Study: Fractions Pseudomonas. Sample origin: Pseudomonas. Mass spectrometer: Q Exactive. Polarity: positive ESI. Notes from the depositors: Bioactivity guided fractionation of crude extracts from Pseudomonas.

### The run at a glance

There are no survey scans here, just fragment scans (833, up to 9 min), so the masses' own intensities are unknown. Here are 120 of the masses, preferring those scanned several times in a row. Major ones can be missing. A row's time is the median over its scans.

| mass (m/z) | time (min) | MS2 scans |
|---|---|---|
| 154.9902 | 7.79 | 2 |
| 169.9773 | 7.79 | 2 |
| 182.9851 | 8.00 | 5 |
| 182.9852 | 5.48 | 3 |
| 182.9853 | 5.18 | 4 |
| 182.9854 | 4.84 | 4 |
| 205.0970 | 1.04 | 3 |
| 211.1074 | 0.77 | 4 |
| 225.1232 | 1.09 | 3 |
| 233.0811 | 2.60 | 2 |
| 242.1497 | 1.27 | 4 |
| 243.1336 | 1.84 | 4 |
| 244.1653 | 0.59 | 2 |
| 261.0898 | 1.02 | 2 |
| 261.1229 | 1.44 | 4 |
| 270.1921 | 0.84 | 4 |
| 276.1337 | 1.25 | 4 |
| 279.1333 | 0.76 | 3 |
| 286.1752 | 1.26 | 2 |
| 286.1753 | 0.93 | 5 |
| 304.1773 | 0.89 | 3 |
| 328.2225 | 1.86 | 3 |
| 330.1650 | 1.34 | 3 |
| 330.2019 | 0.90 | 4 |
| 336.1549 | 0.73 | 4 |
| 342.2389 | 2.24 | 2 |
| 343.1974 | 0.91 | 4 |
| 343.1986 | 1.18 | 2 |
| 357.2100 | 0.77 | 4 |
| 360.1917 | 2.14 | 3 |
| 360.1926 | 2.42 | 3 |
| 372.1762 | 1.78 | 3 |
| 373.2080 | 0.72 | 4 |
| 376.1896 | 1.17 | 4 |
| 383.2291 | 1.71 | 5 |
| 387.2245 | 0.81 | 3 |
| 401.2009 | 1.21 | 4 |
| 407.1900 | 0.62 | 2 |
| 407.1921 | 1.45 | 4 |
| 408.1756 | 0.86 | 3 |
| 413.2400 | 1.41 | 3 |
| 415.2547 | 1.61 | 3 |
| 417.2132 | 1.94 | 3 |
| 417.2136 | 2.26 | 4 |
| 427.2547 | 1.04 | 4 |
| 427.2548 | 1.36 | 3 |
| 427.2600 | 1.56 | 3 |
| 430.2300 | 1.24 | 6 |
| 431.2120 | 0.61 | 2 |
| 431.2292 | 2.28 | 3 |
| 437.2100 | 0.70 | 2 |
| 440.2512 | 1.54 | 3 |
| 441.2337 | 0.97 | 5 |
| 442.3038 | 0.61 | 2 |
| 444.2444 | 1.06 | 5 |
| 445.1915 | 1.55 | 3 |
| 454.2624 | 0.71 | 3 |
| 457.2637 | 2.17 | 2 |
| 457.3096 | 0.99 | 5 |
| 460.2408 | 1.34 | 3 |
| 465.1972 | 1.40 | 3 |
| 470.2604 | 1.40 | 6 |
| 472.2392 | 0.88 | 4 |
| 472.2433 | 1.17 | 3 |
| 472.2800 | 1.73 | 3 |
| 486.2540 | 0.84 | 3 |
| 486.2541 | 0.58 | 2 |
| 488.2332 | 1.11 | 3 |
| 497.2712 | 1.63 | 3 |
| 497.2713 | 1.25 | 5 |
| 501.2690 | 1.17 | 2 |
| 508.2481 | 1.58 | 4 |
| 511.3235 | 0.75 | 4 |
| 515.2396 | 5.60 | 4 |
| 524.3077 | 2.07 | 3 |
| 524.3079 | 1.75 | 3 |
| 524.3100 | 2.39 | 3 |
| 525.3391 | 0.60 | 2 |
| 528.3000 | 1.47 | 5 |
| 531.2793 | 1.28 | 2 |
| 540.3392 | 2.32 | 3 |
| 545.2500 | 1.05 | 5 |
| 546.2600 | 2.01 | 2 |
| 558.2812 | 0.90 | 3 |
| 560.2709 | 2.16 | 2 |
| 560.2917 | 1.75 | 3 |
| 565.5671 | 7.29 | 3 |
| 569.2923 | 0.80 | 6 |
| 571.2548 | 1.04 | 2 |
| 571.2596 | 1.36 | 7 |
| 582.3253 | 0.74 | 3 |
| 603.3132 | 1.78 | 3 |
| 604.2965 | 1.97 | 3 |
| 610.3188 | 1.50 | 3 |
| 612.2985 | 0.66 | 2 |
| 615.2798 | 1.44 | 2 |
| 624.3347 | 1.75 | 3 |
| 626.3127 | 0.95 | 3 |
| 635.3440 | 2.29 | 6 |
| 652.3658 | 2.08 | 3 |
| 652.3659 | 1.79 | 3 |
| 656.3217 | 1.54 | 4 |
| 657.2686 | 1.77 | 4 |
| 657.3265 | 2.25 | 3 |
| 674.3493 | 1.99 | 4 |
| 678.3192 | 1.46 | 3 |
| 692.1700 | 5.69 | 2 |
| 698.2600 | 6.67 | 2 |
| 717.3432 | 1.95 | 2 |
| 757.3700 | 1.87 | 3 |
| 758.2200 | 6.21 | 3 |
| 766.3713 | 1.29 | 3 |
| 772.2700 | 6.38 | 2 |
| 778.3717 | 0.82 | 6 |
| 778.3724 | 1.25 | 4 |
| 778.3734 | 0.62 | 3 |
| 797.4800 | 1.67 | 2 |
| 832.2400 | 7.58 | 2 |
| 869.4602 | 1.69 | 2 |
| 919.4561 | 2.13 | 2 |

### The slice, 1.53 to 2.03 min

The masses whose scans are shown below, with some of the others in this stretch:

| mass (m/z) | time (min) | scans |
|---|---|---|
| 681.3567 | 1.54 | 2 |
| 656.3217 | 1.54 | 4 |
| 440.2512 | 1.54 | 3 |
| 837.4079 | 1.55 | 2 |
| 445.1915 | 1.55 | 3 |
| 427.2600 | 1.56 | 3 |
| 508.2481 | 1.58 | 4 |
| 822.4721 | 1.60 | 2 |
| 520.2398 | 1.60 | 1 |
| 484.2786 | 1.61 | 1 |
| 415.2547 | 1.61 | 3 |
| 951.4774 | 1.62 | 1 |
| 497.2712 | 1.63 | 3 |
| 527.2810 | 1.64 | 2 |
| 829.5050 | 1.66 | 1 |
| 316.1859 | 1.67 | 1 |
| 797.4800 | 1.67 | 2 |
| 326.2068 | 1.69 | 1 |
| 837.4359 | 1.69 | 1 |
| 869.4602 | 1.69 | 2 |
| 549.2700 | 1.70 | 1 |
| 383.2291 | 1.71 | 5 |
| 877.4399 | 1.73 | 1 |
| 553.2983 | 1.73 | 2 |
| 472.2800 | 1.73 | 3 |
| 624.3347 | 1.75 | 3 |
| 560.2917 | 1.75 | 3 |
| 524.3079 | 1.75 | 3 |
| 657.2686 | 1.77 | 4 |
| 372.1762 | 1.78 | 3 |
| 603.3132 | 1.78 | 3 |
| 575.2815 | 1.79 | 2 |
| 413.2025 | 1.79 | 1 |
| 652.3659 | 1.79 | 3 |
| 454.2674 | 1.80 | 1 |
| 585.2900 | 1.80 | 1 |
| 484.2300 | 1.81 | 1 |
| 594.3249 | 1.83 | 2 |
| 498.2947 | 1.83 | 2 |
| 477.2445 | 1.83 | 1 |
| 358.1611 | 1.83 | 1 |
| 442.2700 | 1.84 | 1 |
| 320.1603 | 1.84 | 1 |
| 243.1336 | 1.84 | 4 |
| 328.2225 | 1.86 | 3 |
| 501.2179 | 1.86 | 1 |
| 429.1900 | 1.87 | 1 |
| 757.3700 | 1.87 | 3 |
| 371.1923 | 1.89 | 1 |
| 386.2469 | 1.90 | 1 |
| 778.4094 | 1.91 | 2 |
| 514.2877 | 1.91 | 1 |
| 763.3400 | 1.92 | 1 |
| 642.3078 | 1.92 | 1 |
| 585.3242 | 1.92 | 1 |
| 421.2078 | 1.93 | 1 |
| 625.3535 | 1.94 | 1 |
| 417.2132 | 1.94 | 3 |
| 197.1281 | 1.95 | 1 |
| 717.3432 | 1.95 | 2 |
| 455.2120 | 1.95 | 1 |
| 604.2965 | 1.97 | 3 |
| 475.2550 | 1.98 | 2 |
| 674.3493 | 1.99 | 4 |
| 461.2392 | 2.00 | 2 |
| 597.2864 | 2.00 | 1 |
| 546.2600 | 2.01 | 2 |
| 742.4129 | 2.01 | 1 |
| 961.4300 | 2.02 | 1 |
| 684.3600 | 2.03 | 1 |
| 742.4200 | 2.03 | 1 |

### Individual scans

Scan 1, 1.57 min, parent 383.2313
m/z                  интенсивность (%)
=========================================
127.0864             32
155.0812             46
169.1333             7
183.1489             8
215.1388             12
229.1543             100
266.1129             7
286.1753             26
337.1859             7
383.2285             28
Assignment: Ion C18H31N4O5+, likely [M+H]+ of C18H30N4O5; structure open. Confidence 0.99. Likely class: Polypeptides.
Assigned peaks:
383.2285: C18H31N4O5+ (precursor)
337.1859: C16H25N4O4+
286.1753: C13H24N3O4+
266.1129: C12H16N3O4+
229.1543: C11H21N2O3+
215.1388: C10H19N2O3+
183.1489: C10H19N2O+
169.1333: C9H17N2O+
155.0812: C7H11N2O2+
127.0864: C6H11N2O+
Structure candidates for C18H30N4O5 [M+H]+, most likely first:
9% CCC(C)C(NC(=O)C1CCCN1C(=O)CNC(=O)C1CCCN1)C(=O)O (in silico)
5% CC(C)CC(NC(=O)C1CCCN1C(=O)CNC(=O)C1CCCN1)C(=O)O (in silico)
86% none of these

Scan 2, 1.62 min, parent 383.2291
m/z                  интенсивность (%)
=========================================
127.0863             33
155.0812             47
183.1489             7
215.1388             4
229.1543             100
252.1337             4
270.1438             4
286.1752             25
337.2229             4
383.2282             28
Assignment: Ion C18H31N4O5+, likely [M+H]+ of C18H30N4O5; structure open. Confidence 1.00. Likely class: Polypeptides.
Assigned peaks:
383.2282: C18H31N4O5+ (precursor)
286.1752: C13H24N3O4+
229.1543: C11H21N2O3+
215.1388: C10H19N2O3+
183.1489: C10H19N2O+
155.0812: C7H11N2O2+
127.0863: C6H11N2O+
Structure candidates for C18H30N4O5 [M+H]+, most likely first:
9% CCC(C)C(NC(=O)C1CCCN1C(=O)CNC(=O)C1CCCN1)C(=O)O (in silico)
5% CC(C)CC(NC(=O)C1CCCN1C(=O)CNC(=O)C1CCCN1)C(=O)O (in silico)
86% none of these

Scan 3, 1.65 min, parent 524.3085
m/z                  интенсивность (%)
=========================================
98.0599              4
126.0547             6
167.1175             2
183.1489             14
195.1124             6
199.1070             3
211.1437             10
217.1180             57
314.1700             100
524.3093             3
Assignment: Ion C25H42N5O7+, likely [M+H]+ of C25H41N5O7; structure open. Confidence 1.00. Likely class: Polypeptides.
Assigned peaks:
524.3093: C25H42N5O7+ (precursor)
314.1700: C14H24N3O5+
217.1180: C9H17N2O4+
211.1437: C11H19N2O2+
195.1124: C10H15N2O2+
183.1489: C10H19N2O+
126.0547: C6H8NO2+
98.0599: C5H8NO+
Structure candidates for C25H41N5O7 [M+H]+, most likely first:
16% CCC(C)C(NC(=O)C1CCCN1)C(=O)N1CCCC1C(=O)N1CCCC1C(=O)NC(C(=O)O)C(C)O (in silico)
8% CC(C)CC(NC(=O)C1CCCN1)C(=O)N1CCCC1C(=O)N1CCCC1C(=O)NC(C(=O)O)C(C)O (in silico)
76% none of these

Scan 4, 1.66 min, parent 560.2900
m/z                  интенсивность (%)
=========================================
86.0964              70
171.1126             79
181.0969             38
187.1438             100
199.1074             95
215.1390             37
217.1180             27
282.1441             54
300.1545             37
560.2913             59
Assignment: Ion C24H42N5O10+, likely [M+H]+ of C24H41N5O10; structure open. Confidence 0.95. Likely class: Polypeptides.
Assigned peaks:
560.2913: C24H42N5O10+ (precursor)
300.1545: C13H22N3O5+
282.1441: C13H20N3O4+
217.1180: C9H17N2O4+
215.1390: C10H19N2O3+
199.1074: C9H15N2O3+
187.1438: C9H19N2O2+
181.0969: C9H13N2O2+
171.1126: C8H15N2O2+
86.0964: C5H12N+

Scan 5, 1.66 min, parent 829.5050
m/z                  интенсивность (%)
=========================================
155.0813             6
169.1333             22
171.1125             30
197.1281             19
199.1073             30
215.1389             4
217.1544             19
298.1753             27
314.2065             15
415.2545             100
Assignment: Tentative composition C38H69N8O12+. This ion alone may not settle the call. Confidence 0.72.
Assigned peaks:
217.1544: C10H21N2O3+
199.1073: C9H15N2O3+
197.1281: C10H17N2O2+
171.1125: C8H15N2O2+
169.1333: C9H17N2O+
155.0813: C7H11N2O2+

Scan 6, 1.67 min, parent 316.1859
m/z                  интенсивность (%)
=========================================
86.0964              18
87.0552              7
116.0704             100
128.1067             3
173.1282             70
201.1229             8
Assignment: Ion C14H26N3O5+, likely [M+H]+ of C14H25N3O5; structure open. Confidence 1.00. Likely class: Carboxylic acids and derivatives.
Assigned peaks:
201.1229: C9H17N2O3+
173.1282: C8H17N2O2+
116.0704: C5H10NO2+
87.0552: C3H7N2O+
86.0964: C5H12N+
Structure candidates for C14H25N3O5 [M+H]+, most likely first:
22% Ser-Ile-Pro, CCC(C)C(NC(=O)C(N)CO)C(=O)N1CCCC1C(=O)O
17% Ser-Leu-Pro, CC(C)CC(NC(=O)C(N)CO)C(=O)N1CCCC1C(=O)O
61% none of these

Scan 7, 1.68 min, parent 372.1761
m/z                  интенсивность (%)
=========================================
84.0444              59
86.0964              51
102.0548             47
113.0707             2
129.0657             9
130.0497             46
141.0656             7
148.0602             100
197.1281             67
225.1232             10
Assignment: Ion C16H26N3O7+, likely [M+H]+ of C16H25N3O7; structure open. Confidence 0.93. Likely class: Polypeptides.
Assigned peaks:
225.1232: C11H17N2O3+
197.1281: C10H17N2O2+
148.0602: C5H10NO4+
141.0656: C6H9N2O2+
130.0497: C5H8NO3+
129.0657: C5H9N2O2+
102.0548: C4H8NO2+
86.0964: C5H12N+
84.0444: C4H6NO+
Structure candidates, most likely first:
15% CC(C)CC(NC(=O)C1CCC(=O)N1)C(=O)NC(CCC(=O)O)C(=O)O as [M+H]+ (in silico)
10% Glu-Leu-Glu, CC(C)CC(NC(=O)C(N)CCC(=O)O)C(=O)NC(CCC(=O)O)C(=O)O as [M+H-H2O]+
75% none of these

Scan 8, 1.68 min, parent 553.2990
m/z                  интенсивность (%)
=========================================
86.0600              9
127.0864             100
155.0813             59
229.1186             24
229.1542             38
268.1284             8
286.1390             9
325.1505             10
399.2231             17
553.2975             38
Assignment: Ion C25H41N6O8+, likely [M+H]+ of C25H40N6O8; structure open. Confidence 0.99. Likely class: Polypeptides.
Assigned peaks:
553.2975: C25H41N6O8+ (precursor)
399.2231: C18H31N4O6+
325.1505: C14H21N4O5+
286.1390: C12H20N3O5+
268.1284: C12H18N3O4+
229.1542: C11H21N2O3+
155.0813: C7H11N2O2+
127.0864: C6H11N2O+
86.0600: C4H8NO+
Structure candidates for C25H40N6O8 [M+H]+, most likely first:
9% CCC(C)C(NC(=O)C1CCCN1C(=O)CNC(=O)C1CC(O)CN1C(=O)C1CCCN1C(=O)CN)C(=O)O (in silico)
3% CC(C)CC(NC(=O)C1CCCN1C(=O)CNC(=O)C1CC(O)CN1C(=O)C1CCCN1C(=O)CN)C(=O)O (in silico)
88% none of these

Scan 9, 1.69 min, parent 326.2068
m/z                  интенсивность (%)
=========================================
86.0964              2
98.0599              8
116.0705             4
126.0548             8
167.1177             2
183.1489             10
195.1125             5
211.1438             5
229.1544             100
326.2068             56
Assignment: Composition C16H28N3O4+; not identified further. Confidence 1.00. Likely class: Polypeptides.
Assigned peaks:
326.2068: C16H28N3O4+ (precursor)
229.1544: C11H21N2O3+
211.1438: C11H19N2O2+
195.1125: C10H15N2O2+
183.1489: C10H19N2O+
126.0548: C6H8NO2+
98.0599: C5H8NO+

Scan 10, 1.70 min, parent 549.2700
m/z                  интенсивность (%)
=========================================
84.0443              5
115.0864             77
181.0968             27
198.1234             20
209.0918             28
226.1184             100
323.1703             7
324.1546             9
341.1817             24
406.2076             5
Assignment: Ion C25H37N6O8+, likely [M+H]+ of C25H36N6O8; structure open. Confidence 0.98. Likely class: Polypeptides.
Assigned peaks:
406.2076: C19H28N5O5+
341.1817: C15H25N4O5+
324.1546: C15H22N3O5+
226.1184: C10H16N3O3+
209.0918: C10H13N2O3+
198.1234: C9H16N3O2+
181.0968: C9H13N2O2+
115.0864: C5H11N2O+
84.0443: C4H6NO+
Structure candidates for C25H36N6O8 [M+H]+, most likely first:
22% NC(=O)CCC(NC(=O)C1CCCN1C(=O)C1CCCN1C(=O)C1CCC(=O)N1)C(=O)N1CCCC1C(=O)O (in silico)
78% none of these

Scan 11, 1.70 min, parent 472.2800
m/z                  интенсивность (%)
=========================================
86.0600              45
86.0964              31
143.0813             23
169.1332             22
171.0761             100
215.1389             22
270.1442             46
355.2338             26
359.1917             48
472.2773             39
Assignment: Ion C21H38N5O7+, likely [M+H]+ of C21H37N5O7; structure open. Confidence 0.91. Likely class: Carboxylic acids and derivatives.
Assigned peaks:
472.2773: C21H38N5O7+ (precursor)
359.1917: C15H27N4O6+
355.2338: C17H31N4O4+
270.1442: C12H20N3O4+
215.1389: C10H19N2O3+
171.0761: C7H11N2O3+
169.1332: C9H17N2O+
143.0813: C6H11N2O2+
86.0964: C5H12N+
86.0600: C4H8NO+

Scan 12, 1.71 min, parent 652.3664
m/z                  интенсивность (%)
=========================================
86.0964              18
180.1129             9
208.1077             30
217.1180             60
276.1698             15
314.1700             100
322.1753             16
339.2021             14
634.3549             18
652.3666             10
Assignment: Ion C30H50N7O9+, likely [M+H]+ of C30H49N7O9; structure open. Confidence 0.98. Likely class: Polypeptides.
Assigned peaks:
652.3666: C30H50N7O9+ (precursor)
634.3549: C30H48N7O8+
276.1698: C15H22N3O2+
208.1077: C10H14N3O2+
180.1129: C9H14N3O+
86.0964: C5H12N+
Structure candidates for C30H49N7O9 [M+H]+, most likely first:
16% CC(C)CC(NC(=O)C1CCCN1C(=O)C(N)CCC(N)=O)C(=O)N1CCCC1C(=O)N1CCCC1C(=O)NC(C(=O)O)C(C)O (in silico)
84% none of these

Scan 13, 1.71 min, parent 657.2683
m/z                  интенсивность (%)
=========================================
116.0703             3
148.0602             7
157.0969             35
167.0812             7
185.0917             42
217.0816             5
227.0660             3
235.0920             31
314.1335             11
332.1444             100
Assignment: Composition C27H41N6O13+; not identified further. Confidence 0.96. Likely class: Peptidomimetics.
Assigned peaks:
314.1335: C13H20N3O6+
185.0917: C8H13N2O3+
167.0812: C8H11N2O2+
157.0969: C7H13N2O2+
148.0602: C5H10NO4+

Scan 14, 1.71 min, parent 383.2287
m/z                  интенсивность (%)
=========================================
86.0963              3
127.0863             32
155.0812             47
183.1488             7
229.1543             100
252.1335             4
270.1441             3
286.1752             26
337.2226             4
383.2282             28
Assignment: Ion C18H31N4O5+, likely [M+H]+ of C18H30N4O5; structure open. Confidence 1.00. Likely class: Polypeptides.
Assigned peaks:
383.2282: C18H31N4O5+ (precursor)
337.2226: C17H29N4O3+
286.1752: C13H24N3O4+
229.1543: C11H21N2O3+
183.1488: C10H19N2O+
155.0812: C7H11N2O2+
127.0863: C6H11N2O+
Structure candidates for C18H30N4O5 [M+H]+, most likely first:
9% CCC(C)C(NC(=O)C1CCCN1C(=O)CNC(=O)C1CCCN1)C(=O)O (in silico)
5% CC(C)CC(NC(=O)C1CCCN1C(=O)CNC(=O)C1CCCN1)C(=O)O (in silico)
86% none of these

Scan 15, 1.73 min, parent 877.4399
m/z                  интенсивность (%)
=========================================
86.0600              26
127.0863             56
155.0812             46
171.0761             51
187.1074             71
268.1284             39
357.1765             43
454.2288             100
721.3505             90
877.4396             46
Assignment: Tentative composition C39H61N10O13+. Confidence 0.54.
Assigned peaks:
877.4396: C39H61N10O13+ (precursor)
187.1074: C8H15N2O3+
171.0761: C7H11N2O3+
155.0812: C7H11N2O2+
127.0863: C6H11N2O+
86.0600: C4H8NO+

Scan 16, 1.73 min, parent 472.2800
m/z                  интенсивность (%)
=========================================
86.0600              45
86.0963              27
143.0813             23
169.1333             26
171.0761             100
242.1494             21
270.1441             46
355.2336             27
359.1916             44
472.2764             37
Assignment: Ion C21H38N5O7+, likely [M+H]+ of C21H37N5O7; structure open. Confidence 0.91. Likely class: Carboxylic acids and derivatives.
Assigned peaks:
472.2764: C21H38N5O7+ (precursor)
359.1916: C15H27N4O6+
355.2336: C17H31N4O4+
270.1441: C12H20N3O4+
242.1494: C11H20N3O3+
171.0761: C7H11N2O3+
169.1333: C9H17N2O+
143.0813: C6H11N2O2+
86.0963: C5H12N+
86.0600: C4H8NO+

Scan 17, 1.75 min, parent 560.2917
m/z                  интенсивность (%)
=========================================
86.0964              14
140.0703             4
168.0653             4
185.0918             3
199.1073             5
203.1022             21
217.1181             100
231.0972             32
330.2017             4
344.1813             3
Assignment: Ion C24H42N5O10+, likely [M+H]+ of C24H41N5O10; structure open. Confidence 0.98. Likely class: Polypeptides.
Assigned peaks:
330.2017: C15H28N3O5+
231.0972: C9H15N2O5+
217.1181: C9H17N2O4+
203.1022: C8H15N2O4+
199.1073: C9H15N2O3+
86.0964: C5H12N+
Structure candidates for C24H41N5O10 [M+H]+, most likely first:
12% CCC(C)C(NC(=O)C(CCC(=O)O)NC(=O)C(N)C(C)O)C(=O)N1CCCC1C(=O)NC(C(=O)O)C(C)O (in silico)
7% CC(C)CC(NC(=O)C(CCC(=O)O)NC(=O)C(N)C(C)O)C(=O)N1CCCC1C(=O)NC(C(=O)O)C(C)O (in silico)
81% none of these

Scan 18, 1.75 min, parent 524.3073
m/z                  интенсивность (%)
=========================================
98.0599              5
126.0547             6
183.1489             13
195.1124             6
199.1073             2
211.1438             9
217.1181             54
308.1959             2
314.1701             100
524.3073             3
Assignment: Ion C25H42N5O7+, likely [M+H]+ of C25H41N5O7; structure open. Confidence 1.00. Likely class: Polypeptides.
Assigned peaks:
524.3073: C25H42N5O7+ (precursor)
314.1701: C14H24N3O5+
217.1181: C9H17N2O4+
211.1438: C11H19N2O2+
195.1124: C10H15N2O2+
183.1489: C10H19N2O+
126.0547: C6H8NO2+
98.0599: C5H8NO+
Structure candidates for C25H41N5O7 [M+H]+, most likely first:
16% CCC(C)C(NC(=O)C1CCCN1)C(=O)N1CCCC1C(=O)N1CCCC1C(=O)NC(C(=O)O)C(C)O (in silico)
8% CC(C)CC(NC(=O)C1CCCN1)C(=O)N1CCCC1C(=O)N1CCCC1C(=O)NC(C(=O)O)C(C)O (in silico)
76% none of these

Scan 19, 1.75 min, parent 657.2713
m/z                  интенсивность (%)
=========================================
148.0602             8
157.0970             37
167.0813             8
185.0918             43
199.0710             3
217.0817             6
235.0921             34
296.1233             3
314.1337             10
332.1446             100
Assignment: Composition C27H41N6O13+; not identified further. Confidence 0.96. Likely class: Peptidomimetics.
Assigned peaks:
314.1337: C13H20N3O6+
185.0918: C8H13N2O3+
167.0813: C8H11N2O2+
157.0970: C7H13N2O2+
148.0602: C5H10NO4+

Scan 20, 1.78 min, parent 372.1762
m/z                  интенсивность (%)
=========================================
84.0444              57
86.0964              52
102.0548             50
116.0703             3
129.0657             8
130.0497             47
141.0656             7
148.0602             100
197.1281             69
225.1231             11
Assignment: Ion C16H26N3O7+, likely [M+H]+ of C16H25N3O7; structure open. Confidence 0.93. Likely class: Polypeptides.
Assigned peaks:
225.1231: C11H17N2O3+
197.1281: C10H17N2O2+
148.0602: C5H10NO4+
141.0656: C6H9N2O2+
130.0497: C5H8NO3+
129.0657: C5H9N2O2+
102.0548: C4H8NO2+
86.0964: C5H12N+
84.0444: C4H6NO+
Structure candidates, most likely first:
15% CC(C)CC(NC(=O)C1CCC(=O)N1)C(=O)NC(CCC(=O)O)C(=O)O as [M+H]+ (in silico)
10% Glu-Leu-Glu, CC(C)CC(NC(=O)C(N)CCC(=O)O)C(=O)NC(CCC(=O)O)C(=O)O as [M+H-H2O]+
75% none of these

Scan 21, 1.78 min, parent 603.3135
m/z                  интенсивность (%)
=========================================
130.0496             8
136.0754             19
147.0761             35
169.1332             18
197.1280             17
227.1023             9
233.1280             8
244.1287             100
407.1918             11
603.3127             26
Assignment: [M+H]+ of C29H42N6O8; probably CC(C)C(N)C(=O)N1CCCC1C(=O)NC(Cc1ccc(O)cc1)C(=O)N1CCCC1C(=O)NC(CCC(N)=O)C(=O)O or a near isomer. Confidence 0.78. Likely class: Polypeptides.
Assigned peaks:
603.3127: C29H43N6O8+ (precursor)
407.1918: C19H27N4O6+
244.1287: C10H18N3O4+
233.1280: C13H17N2O2+
197.1280: C10H17N2O2+
169.1332: C9H17N2O+
147.0761: C5H11N2O3+
136.0754: C8H10NO+
130.0496: C5H8NO3+

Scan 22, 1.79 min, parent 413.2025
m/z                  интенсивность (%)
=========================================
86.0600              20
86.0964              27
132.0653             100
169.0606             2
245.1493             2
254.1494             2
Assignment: Ion C18H29N4O7+, likely [M+H]+ of C18H28N4O7; structure open. Confidence 0.76.
Assigned peaks:
132.0653: C5H10NO3+
86.0964: C5H12N+
86.0600: C4H8NO+

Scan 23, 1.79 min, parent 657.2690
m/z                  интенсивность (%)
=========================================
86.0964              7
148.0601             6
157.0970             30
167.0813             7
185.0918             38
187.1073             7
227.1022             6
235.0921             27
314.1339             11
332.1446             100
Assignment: Ion C27H41N6O13+, likely [M+H]+ of C27H40N6O13; structure open. Confidence 0.92. Likely class: Peptidomimetics.
Assigned peaks:
314.1339: C13H20N3O6+
187.1073: C8H15N2O3+
185.0918: C8H13N2O3+
167.0813: C8H11N2O2+
157.0970: C7H13N2O2+
148.0601: C5H10NO4+
86.0964: C5H12N+
Structure candidates for C27H40N6O13 [M+H]+, most likely first:
22% CC(C)C(NC(=O)C(CC(=O)O)NC(=O)C1CCC(=O)N1)C(=O)N1CCCC1C(=O)NC(CO)C(=O)NC(CCC(=O)O)C(=O)O (in silico)
78% none of these

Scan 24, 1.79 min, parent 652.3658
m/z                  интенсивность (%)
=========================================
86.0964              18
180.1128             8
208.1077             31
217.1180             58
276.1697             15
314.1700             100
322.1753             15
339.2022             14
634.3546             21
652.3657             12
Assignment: Ion C30H50N7O9+, likely [M+H]+ of C30H49N7O9; structure open. Confidence 0.98. Likely class: Polypeptides.
Assigned peaks:
652.3657: C30H50N7O9+ (precursor)
634.3546: C30H48N7O8+
276.1697: C15H22N3O2+
208.1077: C10H14N3O2+
180.1128: C9H14N3O+
86.0964: C5H12N+
Structure candidates for C30H49N7O9 [M+H]+, most likely first:
16% CC(C)CC(NC(=O)C1CCCN1C(=O)C(N)CCC(N)=O)C(=O)N1CCCC1C(=O)N1CCCC1C(=O)NC(C(=O)O)C(C)O (in silico)
84% none of these

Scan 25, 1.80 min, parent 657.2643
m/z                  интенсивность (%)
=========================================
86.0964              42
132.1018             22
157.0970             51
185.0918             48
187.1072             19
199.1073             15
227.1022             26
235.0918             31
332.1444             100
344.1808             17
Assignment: Low-mass fragments fit 86.0964 C5H12N+.

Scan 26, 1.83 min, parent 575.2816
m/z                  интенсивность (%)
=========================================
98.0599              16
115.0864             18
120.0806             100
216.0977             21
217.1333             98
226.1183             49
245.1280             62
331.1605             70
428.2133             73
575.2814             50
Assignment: [M+H]+ of C27H38N6O8; probably NC(=O)CCC(NC(=O)C1CCCN1C(=O)C1CCCN1C(=O)C(N)Cc1ccccc1)C(=O)NC(CO)C(=O)O or a near isomer. Confidence 0.79. Likely class: Polypeptides.
Assigned peaks:
575.2814: C27H39N6O8+ (precursor)
428.2133: C18H30N5O7+
331.1605: C13H23N4O6+
245.1280: C14H17N2O2+
226.1183: C10H16N3O3+
217.1333: C13H17N2O+
216.0977: C8H14N3O4+
120.0806: C8H10N+
115.0864: C5H11N2O+
98.0599: C5H8NO+

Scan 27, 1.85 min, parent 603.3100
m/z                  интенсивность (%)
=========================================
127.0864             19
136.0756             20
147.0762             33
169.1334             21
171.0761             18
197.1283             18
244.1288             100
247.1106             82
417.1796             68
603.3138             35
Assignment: [M+H]+ of C29H42N6O8; a weak lead is CC(C)C(N)C(=O)N1CCCC1C(=O)NC(Cc1ccc(O)cc1)C(=O)N1CCCC1C(=O)NC(CCC(N)=O)C(=O)O or something close to it. Confidence 0.66. Likely class: Polypeptides. This scan alone may not settle the call.
Assigned peaks:
603.3138: C29H43N6O8+ (precursor)
417.1796: C20H25N4O6+
247.1106: C18H15O+
244.1288: C10H18N3O4+
197.1283: C10H17N2O2+
171.0761: C7H11N2O3+
169.1334: C9H17N2O+
147.0762: C5H11N2O3+
136.0756: C8H10NO+
127.0864: C6H11N2O+

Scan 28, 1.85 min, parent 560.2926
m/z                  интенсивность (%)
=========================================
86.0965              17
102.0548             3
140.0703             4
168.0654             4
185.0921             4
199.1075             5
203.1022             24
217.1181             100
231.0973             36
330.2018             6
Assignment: Ion C24H42N5O10+, likely [M+H]+ of C24H41N5O10; structure open. Confidence 0.98. Likely class: Polypeptides.
Assigned peaks:
330.2018: C15H28N3O5+
231.0973: C9H15N2O5+
217.1181: C9H17N2O4+
203.1022: C8H15N2O4+
199.1075: C9H15N2O3+
185.0921: C8H13N2O3+
168.0654: C8H10NO3+
86.0965: C5H12N+
Structure candidates for C24H41N5O10 [M+H]+, most likely first:
12% CCC(C)C(NC(=O)C(CCC(=O)O)NC(=O)C(N)C(C)O)C(=O)N1CCCC1C(=O)NC(C(=O)O)C(C)O (in silico)
7% CC(C)CC(NC(=O)C(CCC(=O)O)NC(=O)C(N)C(C)O)C(=O)N1CCCC1C(=O)NC(C(=O)O)C(C)O (in silico)
81% none of these

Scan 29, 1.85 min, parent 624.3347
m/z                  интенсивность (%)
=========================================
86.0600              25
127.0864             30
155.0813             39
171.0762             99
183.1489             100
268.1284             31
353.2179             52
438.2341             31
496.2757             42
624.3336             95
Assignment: Ion C28H46N7O9+, likely [M+H]+ of C28H45N7O9; structure open. Confidence 0.94. Likely class: Polypeptides.
Assigned peaks:
624.3336: C28H46N7O9+ (precursor)
438.2341: C20H32N5O6+
183.1489: C10H19N2O+
171.0762: C7H11N2O3+
155.0813: C7H11N2O2+
127.0864: C6H11N2O+
86.0600: C4H8NO+

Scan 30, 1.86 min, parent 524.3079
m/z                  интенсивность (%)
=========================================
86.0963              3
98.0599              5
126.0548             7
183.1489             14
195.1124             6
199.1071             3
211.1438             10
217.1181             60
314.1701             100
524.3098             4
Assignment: Ion C25H42N5O7+, likely [M+H]+ of C25H41N5O7; structure open. Confidence 1.00. Likely class: Polypeptides.
Assigned peaks:
524.3098: C25H42N5O7+ (precursor)
314.1701: C14H24N3O5+
217.1181: C9H17N2O4+
211.1438: C11H19N2O2+
195.1124: C10H15N2O2+
183.1489: C10H19N2O+
126.0548: C6H8NO2+
98.0599: C5H8NO+
Structure candidates for C25H41N5O7 [M+H]+, most likely first:
16% CCC(C)C(NC(=O)C1CCCN1)C(=O)N1CCCC1C(=O)N1CCCC1C(=O)NC(C(=O)O)C(C)O (in silico)
8% CC(C)CC(NC(=O)C1CCCN1)C(=O)N1CCCC1C(=O)N1CCCC1C(=O)NC(C(=O)O)C(C)O (in silico)
76% none of these

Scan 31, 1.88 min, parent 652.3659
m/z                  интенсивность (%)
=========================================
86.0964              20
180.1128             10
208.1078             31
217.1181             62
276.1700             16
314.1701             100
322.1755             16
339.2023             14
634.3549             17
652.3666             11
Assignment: Ion C30H50N7O9+, likely [M+H]+ of C30H49N7O9; structure open. Confidence 0.98. Likely class: Polypeptides.
Assigned peaks:
652.3666: C30H50N7O9+ (precursor)
634.3549: C30H48N7O8+
276.1700: C15H22N3O2+
208.1078: C10H14N3O2+
180.1128: C9H14N3O+
86.0964: C5H12N+
Structure candidates for C30H49N7O9 [M+H]+, most likely first:
16% CC(C)CC(NC(=O)C1CCCN1C(=O)C(N)CCC(N)=O)C(=O)N1CCCC1C(=O)N1CCCC1C(=O)NC(C(=O)O)C(C)O (in silico)
84% none of these

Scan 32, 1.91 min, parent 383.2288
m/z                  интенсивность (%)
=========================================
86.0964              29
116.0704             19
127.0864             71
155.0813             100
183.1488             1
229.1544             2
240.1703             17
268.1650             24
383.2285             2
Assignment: Ion C18H31N4O5+, likely [M+H]+ of C18H30N4O5; structure open. Confidence 0.98. Likely class: Polypeptides.
Assigned peaks:
383.2285: C18H31N4O5+ (precursor)
268.1650: C13H22N3O3+
240.1703: C12H22N3O2+
155.0813: C7H11N2O2+
127.0864: C6H11N2O+
116.0704: C5H10NO2+
86.0964: C5H12N+
Structure candidates for C18H30N4O5 [M+H]+, most likely first:
18% CCC(C)C(NC(=O)C1CCCN1C(=O)CN)C(=O)N1CCCC1C(=O)O
8% CC(C)CC(NC(=O)C1CCCN1C(=O)CN)C(=O)N1CCCC1C(=O)O (in silico)
74% none of these

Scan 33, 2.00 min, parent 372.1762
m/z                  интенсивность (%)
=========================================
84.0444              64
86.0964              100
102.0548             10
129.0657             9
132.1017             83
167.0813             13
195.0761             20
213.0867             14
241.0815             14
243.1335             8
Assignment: Composition C16H26N3O7+; not identified further. Confidence 1.00. Likely class: Carboxylic acids and derivatives.
Assigned peaks:
243.1335: C11H19N2O4+
241.0815: C10H13N2O5+
213.0867: C9H13N2O4+
195.0761: C9H11N2O3+
167.0813: C8H11N2O2+
132.1017: C6H14NO2+
129.0657: C5H9N2O2+
102.0548: C4H8NO2+
86.0964: C5H12N+
84.0444: C4H6NO+
Structure candidates for C16H27N3O8 [M+H-H2O]+, most likely first:
10% Glu-Glu-Leu, CC(C)CC(NC(=O)C(CCC(=O)O)NC(=O)C(N)CCC(=O)O)C(=O)O
4% Glu-Glu-Ile, CCC(C)C(NC(=O)C(CCC(=O)O)NC(=O)C(N)CCC(=O)O)C(=O)O
86% none of these

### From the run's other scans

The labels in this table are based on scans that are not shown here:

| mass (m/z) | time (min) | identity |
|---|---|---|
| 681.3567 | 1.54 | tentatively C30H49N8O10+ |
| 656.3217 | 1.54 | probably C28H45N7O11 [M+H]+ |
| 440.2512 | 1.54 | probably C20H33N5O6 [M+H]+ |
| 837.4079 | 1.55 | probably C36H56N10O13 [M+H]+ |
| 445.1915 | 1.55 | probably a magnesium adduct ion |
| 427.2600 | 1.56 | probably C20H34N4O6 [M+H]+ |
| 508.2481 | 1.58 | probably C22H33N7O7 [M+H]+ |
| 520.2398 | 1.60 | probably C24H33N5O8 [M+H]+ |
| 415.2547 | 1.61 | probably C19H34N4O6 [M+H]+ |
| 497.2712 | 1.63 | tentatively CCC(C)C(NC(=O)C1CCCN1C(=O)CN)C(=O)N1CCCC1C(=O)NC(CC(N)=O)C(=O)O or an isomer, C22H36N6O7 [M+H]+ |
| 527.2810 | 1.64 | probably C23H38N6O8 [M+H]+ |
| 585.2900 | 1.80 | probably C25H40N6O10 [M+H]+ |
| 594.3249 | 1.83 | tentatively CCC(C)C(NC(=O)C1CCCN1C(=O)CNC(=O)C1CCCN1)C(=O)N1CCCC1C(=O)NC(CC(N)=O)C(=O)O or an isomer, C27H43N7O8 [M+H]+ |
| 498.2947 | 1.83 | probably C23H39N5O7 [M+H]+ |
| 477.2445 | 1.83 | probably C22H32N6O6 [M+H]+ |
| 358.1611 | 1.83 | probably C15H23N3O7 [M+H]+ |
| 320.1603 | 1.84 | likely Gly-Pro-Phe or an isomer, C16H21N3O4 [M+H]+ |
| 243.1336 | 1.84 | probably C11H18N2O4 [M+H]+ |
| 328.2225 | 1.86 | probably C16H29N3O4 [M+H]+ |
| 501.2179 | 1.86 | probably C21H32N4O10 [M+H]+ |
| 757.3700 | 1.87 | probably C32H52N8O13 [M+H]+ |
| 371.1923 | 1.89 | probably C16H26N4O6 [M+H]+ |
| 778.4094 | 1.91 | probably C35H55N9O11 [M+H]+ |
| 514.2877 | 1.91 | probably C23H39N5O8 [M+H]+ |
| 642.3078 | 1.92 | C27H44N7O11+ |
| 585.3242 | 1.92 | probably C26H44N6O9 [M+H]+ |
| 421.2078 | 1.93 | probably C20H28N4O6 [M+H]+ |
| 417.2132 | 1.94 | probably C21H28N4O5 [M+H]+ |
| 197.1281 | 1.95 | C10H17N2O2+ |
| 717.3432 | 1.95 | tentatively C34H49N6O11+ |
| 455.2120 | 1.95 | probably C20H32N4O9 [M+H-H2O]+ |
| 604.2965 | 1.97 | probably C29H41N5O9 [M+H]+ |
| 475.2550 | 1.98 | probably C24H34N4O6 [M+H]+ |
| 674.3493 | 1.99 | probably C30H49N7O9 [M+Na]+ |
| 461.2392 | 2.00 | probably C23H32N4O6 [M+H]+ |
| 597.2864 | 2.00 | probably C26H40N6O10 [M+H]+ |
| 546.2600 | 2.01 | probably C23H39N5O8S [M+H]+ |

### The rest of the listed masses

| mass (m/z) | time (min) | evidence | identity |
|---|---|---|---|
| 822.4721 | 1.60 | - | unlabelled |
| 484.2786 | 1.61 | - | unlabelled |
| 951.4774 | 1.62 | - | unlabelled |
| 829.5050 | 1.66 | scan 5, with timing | probably [2M+H]+ of the molecule that gives 415.2547 (C19H34N4O6) |
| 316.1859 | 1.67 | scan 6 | probably C14H25N3O5 [M+H]+ |
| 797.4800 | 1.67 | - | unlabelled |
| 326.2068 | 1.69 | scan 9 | C16H28N3O4+ |
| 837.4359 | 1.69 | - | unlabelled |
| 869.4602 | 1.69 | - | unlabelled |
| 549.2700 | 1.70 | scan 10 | probably C25H36N6O8 [M+H]+ |
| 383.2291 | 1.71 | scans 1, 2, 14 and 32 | probably C18H30N4O5 [M+H]+ |
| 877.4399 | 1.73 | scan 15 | tentatively C39H61N10O13+ |
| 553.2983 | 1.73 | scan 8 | probably C25H40N6O8 [M+H]+ |
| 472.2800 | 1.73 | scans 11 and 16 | probably C21H37N5O7 [M+H]+ |
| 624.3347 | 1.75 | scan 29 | probably C28H45N7O9 [M+H]+ |
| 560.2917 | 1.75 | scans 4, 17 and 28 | probably C24H41N5O10 [M+H]+ |
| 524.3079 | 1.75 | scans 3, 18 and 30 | probably C25H41N5O7 [M+H]+ |
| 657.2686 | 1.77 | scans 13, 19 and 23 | probably C27H40N6O13 [M+H]+ |
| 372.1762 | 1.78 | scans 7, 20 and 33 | probably C16H25N3O7 [M+H]+ |
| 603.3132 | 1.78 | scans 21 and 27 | likely CC(C)C(N)C(=O)N1CCCC1C(=O)NC(Cc1ccc(O)cc1)C(=O)N1CCCC1C(=O)NC(CCC(N)=O)C(=O)O or an isomer, C29H42N6O8 [M+H]+ |
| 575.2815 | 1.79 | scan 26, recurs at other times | likely NC(=O)CCC(NC(=O)C1CCCN1C(=O)C1CCCN1C(=O)C(N)Cc1ccccc1)C(=O)NC(CO)C(=O)O or an isomer, C27H38N6O8 [M+H]+ (perhaps background, or a peak's tail) |
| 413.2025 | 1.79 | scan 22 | probably C18H28N4O7 [M+H]+ |
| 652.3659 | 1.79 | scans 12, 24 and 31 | probably C30H49N7O9 [M+H]+ |
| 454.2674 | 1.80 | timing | probably [M+H-H2O]+ of the molecule that gives 472.2800 (C21H37N5O7) |
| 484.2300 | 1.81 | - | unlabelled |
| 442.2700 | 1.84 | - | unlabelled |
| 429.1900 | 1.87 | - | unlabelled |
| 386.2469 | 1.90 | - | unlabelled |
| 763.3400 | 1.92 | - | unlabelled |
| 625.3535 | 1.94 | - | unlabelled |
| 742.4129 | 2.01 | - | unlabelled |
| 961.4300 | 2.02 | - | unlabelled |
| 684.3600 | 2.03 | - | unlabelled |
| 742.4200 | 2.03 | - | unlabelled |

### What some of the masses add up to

- At 1.61 min, 2 masses probably come from one molecule, C19H34N4O6: 415.2547 [M+H]+ and 829.5050 [2M+H]+.
- At 1.73 min, 2 masses probably come from one molecule, C21H37N5O7: 472.2800 [M+H]+ and 454.2674 [M+H-H2O]+.